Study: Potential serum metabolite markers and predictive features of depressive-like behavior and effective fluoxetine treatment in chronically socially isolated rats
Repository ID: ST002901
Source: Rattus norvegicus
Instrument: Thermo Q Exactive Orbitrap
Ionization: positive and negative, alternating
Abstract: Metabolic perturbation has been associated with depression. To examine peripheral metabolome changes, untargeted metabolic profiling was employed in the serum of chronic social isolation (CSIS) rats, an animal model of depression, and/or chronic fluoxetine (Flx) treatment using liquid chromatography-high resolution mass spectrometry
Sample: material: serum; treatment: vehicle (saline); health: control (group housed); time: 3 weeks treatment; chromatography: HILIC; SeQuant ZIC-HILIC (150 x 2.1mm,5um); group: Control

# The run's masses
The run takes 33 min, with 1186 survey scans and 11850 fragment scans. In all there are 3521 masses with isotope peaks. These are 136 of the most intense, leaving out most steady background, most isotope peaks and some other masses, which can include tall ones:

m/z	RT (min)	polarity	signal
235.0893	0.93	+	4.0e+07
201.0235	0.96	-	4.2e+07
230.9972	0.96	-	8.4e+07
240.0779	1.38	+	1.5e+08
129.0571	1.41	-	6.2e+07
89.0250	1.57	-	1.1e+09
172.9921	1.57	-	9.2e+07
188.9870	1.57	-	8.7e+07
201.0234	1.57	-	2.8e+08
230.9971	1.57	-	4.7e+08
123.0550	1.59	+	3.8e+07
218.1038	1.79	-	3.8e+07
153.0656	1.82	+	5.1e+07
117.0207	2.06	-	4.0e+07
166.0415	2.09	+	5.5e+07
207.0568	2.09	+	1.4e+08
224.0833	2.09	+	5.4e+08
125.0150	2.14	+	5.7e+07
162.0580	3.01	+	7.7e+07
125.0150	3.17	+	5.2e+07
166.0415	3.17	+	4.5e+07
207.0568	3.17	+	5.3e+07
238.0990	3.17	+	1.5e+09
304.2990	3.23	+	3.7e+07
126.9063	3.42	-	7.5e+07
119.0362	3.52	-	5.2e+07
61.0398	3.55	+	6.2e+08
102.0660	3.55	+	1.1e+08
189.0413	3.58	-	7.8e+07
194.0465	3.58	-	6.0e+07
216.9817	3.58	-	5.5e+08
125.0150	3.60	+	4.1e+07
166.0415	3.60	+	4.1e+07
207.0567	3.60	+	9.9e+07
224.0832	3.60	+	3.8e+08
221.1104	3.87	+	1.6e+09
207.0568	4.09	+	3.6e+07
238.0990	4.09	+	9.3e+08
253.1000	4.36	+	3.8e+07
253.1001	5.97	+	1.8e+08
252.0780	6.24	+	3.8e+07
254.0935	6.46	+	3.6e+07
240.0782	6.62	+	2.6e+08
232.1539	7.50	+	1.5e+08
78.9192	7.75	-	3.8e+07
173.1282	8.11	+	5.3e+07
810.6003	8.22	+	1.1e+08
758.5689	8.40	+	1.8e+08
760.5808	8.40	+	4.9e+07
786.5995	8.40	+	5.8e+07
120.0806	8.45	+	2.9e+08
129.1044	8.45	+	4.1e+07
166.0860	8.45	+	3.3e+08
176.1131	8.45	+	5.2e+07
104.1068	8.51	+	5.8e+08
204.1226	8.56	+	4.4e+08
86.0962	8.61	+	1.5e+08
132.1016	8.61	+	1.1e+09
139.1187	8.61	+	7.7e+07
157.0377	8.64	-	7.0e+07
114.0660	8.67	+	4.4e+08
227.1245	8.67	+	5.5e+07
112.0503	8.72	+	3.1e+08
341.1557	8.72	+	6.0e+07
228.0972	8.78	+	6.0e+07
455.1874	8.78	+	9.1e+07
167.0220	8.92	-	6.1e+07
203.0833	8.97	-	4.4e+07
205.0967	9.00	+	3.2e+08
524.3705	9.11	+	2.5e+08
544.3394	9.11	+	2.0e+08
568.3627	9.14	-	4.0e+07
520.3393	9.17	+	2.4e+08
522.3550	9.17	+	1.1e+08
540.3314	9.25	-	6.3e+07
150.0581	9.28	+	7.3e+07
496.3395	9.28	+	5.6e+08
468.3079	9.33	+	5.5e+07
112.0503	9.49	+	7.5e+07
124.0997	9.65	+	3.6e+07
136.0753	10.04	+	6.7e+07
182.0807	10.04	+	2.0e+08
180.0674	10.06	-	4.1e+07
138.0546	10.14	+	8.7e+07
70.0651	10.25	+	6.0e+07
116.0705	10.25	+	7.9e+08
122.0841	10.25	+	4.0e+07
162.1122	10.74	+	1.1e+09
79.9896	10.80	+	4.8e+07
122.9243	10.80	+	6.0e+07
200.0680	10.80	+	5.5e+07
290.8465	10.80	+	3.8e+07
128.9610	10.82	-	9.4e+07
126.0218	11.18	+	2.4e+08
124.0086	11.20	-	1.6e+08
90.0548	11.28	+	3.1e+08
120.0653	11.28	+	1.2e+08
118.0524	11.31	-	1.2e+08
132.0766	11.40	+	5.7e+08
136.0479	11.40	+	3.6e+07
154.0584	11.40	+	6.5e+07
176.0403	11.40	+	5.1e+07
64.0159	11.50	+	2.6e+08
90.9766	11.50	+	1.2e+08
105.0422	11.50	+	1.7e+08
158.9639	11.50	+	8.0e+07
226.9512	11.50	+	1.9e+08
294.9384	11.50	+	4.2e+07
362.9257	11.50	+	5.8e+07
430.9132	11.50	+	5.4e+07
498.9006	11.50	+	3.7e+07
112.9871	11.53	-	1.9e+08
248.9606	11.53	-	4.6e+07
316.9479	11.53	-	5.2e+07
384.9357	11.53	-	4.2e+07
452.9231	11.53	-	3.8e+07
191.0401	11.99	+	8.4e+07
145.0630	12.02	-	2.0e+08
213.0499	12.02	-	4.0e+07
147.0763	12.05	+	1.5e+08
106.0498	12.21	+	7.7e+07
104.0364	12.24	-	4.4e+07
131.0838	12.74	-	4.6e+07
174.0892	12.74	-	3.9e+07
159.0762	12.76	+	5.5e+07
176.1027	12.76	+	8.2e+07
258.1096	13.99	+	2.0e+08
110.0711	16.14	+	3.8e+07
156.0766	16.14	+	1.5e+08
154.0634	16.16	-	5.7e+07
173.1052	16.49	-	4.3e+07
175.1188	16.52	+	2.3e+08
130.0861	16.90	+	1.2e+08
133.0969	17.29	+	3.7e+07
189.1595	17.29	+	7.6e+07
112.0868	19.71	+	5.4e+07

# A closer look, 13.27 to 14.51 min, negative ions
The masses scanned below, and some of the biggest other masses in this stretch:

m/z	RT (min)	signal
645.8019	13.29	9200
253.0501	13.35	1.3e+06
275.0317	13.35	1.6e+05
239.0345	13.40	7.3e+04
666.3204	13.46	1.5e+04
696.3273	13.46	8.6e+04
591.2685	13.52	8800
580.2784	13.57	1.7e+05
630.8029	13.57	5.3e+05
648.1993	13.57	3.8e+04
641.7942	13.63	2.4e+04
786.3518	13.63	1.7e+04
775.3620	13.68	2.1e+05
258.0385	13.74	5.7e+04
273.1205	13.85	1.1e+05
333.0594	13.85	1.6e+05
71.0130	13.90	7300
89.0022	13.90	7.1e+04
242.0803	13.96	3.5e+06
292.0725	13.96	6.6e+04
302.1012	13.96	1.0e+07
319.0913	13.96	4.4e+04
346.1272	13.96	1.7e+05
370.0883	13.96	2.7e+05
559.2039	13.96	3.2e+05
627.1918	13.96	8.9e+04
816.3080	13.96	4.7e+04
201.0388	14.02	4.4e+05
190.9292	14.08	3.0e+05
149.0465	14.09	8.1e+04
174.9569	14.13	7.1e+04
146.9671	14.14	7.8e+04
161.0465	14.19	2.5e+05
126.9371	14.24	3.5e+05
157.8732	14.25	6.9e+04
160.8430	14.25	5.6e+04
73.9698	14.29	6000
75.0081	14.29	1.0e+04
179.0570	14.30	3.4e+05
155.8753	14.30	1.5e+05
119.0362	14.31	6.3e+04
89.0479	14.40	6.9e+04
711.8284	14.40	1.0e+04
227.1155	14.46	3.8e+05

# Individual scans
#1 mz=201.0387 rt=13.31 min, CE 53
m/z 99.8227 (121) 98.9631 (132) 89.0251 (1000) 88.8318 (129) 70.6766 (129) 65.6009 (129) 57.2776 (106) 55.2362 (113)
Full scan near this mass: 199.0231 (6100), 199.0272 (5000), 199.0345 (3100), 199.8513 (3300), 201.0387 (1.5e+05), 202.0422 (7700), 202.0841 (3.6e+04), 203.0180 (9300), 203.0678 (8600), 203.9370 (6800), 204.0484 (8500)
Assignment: Best ion formula, uncertain: C7H6N4NaO2-. Another ion of the same compound would help confirm this.

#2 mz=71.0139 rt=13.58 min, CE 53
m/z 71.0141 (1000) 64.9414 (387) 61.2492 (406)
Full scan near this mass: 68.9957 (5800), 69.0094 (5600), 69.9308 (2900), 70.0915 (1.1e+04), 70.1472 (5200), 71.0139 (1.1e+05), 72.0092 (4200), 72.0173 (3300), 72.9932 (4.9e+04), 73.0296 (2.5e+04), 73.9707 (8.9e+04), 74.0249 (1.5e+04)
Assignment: Best ion formula, uncertain: C3H3O2-. Another ion of the same compound would help confirm this.

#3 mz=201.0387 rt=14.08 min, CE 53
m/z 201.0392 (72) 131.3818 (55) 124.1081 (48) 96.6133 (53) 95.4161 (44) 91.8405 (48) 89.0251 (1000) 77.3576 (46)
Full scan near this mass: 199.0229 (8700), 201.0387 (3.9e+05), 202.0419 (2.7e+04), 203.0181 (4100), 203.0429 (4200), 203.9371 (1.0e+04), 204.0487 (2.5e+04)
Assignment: Best ion formula, uncertain: C7H6N4NaO2-. Another ion of the same compound would help confirm this.

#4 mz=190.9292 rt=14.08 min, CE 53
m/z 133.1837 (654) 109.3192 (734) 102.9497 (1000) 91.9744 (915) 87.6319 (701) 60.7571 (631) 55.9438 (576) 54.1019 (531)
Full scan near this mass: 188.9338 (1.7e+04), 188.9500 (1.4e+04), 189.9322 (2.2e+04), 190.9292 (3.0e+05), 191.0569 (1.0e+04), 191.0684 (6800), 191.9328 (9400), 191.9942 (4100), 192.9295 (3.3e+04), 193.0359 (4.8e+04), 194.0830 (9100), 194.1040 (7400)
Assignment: Reads as inorganic or metal-containing ion. This scan alone may not settle the call.

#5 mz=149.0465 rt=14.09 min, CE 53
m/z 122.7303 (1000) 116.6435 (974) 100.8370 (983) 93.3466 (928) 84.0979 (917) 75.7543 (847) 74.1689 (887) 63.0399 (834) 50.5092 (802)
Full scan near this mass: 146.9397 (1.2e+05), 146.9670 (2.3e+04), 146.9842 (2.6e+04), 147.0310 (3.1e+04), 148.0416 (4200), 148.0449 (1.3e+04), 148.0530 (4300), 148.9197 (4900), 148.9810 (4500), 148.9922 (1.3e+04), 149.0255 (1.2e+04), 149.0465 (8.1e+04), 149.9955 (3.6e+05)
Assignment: Best ion formula, uncertain: C6H5N4O-. Another ion of the same compound would help confirm this. Much of the strong signal is not assigned to this ion.

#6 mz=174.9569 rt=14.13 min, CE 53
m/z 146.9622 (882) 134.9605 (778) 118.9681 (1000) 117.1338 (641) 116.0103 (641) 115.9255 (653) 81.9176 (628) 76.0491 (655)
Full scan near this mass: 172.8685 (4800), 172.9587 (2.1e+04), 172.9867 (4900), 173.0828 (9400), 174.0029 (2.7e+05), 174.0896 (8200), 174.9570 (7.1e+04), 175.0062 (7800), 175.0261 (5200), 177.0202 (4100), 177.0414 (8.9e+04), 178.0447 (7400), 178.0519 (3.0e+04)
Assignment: Reads as inorganic or metal-containing ion.

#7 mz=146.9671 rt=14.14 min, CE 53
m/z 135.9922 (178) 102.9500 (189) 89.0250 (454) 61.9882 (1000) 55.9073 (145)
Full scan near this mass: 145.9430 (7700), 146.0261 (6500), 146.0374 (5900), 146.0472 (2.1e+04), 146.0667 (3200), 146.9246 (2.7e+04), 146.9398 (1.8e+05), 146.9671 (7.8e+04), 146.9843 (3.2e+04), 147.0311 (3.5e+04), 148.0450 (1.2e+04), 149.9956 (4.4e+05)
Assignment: Reads as inorganic or metal-containing ion. The spectrum may be mixed.

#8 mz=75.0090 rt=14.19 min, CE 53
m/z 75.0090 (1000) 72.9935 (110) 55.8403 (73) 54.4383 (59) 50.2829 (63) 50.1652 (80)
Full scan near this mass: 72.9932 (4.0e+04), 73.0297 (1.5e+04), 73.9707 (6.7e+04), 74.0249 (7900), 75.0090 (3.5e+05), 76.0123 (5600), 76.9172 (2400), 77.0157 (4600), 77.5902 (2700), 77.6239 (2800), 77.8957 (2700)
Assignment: The ion is C2H3O3-. This scan alone may not settle the call.

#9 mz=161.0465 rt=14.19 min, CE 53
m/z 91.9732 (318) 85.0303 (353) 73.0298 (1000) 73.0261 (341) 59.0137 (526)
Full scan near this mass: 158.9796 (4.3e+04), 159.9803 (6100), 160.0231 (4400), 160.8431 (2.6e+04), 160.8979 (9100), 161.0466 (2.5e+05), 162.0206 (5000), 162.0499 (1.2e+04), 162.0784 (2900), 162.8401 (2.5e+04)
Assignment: Best ion formula, uncertain: C7H5N4O-. Another ion of the same compound would help confirm this. Much of the strong signal is not assigned to this ion.

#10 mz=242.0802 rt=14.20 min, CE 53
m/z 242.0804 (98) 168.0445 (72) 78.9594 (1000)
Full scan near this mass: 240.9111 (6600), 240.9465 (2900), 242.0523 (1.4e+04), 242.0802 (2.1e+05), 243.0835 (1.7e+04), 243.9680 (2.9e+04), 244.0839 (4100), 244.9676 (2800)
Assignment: C7H17NO6P-; most likely C7H18NO6P as [M-H]-. No structure assigned. Likely class: Organic phosphoric acids and derivatives. This scan alone may not settle the call.
Fragment ions:
242.0804 precursor
168.0445 C4H11NO4P- (C3H6O2 lost)
78.9594 O3P-

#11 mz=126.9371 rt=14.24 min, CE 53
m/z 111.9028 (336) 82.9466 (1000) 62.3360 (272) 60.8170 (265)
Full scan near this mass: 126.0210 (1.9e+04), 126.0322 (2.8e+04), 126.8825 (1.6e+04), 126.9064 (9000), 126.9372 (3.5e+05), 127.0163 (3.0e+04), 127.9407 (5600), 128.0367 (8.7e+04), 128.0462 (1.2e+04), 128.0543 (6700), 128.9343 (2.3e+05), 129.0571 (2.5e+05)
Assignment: Reads as inorganic or metal-containing ion. This scan alone may not settle the call.

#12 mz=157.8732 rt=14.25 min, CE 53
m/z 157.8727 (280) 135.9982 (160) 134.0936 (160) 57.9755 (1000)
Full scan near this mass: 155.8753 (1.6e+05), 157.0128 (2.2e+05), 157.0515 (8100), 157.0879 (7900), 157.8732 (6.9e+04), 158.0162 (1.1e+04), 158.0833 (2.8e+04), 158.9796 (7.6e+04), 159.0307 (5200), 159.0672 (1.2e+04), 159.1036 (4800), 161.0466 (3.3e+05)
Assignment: Reads as inorganic or metal-containing ion. This scan alone may not settle the call.

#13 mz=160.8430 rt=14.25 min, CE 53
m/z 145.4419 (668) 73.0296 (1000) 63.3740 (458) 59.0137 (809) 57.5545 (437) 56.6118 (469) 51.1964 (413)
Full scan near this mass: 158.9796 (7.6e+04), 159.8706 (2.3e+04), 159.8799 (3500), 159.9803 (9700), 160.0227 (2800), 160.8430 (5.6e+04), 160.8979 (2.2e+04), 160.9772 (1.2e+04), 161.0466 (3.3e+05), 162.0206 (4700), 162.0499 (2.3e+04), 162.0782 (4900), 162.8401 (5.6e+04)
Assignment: Reads as inorganic or metal-containing ion. This scan alone may not settle the call. The spectrum may be mixed.

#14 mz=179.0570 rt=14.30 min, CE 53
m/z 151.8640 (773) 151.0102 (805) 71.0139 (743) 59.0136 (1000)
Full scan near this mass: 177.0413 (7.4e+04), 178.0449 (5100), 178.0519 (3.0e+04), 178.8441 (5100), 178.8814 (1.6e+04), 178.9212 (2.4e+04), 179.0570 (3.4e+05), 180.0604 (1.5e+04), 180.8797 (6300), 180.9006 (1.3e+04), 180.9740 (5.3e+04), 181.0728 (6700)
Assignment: Best ion formula, uncertain: C7H7N4O2-.
Fragment ions:
71.0139 C3H3O2-
59.0136 C2H3O2-

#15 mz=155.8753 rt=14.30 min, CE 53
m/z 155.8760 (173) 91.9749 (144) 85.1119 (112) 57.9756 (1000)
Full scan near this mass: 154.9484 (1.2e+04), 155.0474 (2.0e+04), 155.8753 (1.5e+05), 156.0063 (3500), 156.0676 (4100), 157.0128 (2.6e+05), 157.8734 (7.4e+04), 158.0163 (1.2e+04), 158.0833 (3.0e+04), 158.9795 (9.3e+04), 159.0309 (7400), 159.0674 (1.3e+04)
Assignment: Reads as inorganic or metal-containing ion. This scan alone may not settle the call.

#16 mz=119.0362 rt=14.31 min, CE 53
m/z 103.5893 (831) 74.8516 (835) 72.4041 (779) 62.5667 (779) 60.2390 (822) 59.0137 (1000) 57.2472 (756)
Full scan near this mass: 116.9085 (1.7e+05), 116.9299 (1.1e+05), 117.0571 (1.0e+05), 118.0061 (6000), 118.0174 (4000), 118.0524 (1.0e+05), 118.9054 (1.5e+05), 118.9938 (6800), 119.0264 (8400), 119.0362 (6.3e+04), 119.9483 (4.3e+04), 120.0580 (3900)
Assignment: Best ion formula, uncertain: C5H3N4-. Another ion of the same compound would help confirm this. Much of the strong signal is not assigned to this ion. The spectrum may be mixed.

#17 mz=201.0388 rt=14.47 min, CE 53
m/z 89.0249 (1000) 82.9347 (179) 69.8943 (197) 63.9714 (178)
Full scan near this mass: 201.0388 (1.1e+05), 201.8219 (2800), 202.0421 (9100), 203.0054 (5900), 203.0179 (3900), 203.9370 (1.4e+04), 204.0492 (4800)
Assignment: Best ion formula, uncertain: C7H6N4NaO2-. Another ion of the same compound would help confirm this.

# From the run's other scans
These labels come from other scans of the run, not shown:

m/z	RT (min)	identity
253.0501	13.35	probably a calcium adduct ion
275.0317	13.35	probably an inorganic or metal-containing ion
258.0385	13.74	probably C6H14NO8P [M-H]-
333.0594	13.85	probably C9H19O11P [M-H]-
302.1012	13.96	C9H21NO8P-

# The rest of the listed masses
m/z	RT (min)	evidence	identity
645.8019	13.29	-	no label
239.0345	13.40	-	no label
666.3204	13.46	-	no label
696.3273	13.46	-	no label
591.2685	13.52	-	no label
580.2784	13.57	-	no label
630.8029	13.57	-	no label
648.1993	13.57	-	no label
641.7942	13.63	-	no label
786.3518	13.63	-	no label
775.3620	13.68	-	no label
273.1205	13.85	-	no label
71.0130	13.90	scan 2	tentatively C3H3O2-
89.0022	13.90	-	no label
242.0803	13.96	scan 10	probably C7H18NO6P [M-H]-
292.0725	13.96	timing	probably [M+Cl]- of the molecule that gives 302.1012 (C8H20NO6P)
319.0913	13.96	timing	probably [M+NO3]- of the molecule that gives 302.1012 (C8H20NO6P)
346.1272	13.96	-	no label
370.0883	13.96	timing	probably [M+HCOO+HCOONa]- of the molecule that gives 302.1012 (C8H20NO6P)
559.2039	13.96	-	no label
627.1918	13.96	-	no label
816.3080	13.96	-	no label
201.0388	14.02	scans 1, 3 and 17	tentatively C7H6N4NaO2-
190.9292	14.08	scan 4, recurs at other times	probably an inorganic or metal-containing ion (perhaps background, or a peak's tail)
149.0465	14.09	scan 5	tentatively C6H5N4O- (the spectrum may be mixed)
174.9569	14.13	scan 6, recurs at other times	probably an inorganic or metal-containing ion (perhaps background, or a peak's tail)
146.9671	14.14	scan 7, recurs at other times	probably an inorganic or metal-containing ion (perhaps background, or a peak's tail)
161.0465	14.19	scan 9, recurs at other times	tentatively C7H5N4O- (the spectrum may be mixed) (perhaps background, or a peak's tail)
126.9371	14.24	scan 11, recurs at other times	probably an inorganic or metal-containing ion (perhaps background, or a peak's tail)
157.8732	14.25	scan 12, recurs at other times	probably an inorganic or metal-containing ion (perhaps background, or a peak's tail)
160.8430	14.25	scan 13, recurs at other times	probably an inorganic or metal-containing ion (perhaps background, or a peak's tail)
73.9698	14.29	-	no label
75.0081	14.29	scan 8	probably C2H3O3-
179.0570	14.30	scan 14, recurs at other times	tentatively C7H7N4O2- (perhaps background, or a peak's tail)
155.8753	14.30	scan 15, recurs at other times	probably an inorganic or metal-containing ion (perhaps background, or a peak's tail)
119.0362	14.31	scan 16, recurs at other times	tentatively C5H3N4- (the spectrum may be mixed) (perhaps background, or a peak's tail)
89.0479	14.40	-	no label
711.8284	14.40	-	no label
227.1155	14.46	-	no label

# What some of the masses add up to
- At 13.96 min, 4 masses probably come from one molecule, C8H20NO6P: 302.1012 [M+HCOO]-, 292.0725 [M+Cl]-, 319.0913 [M+NO3]- and 370.0883 [M+HCOO+HCOONa]-.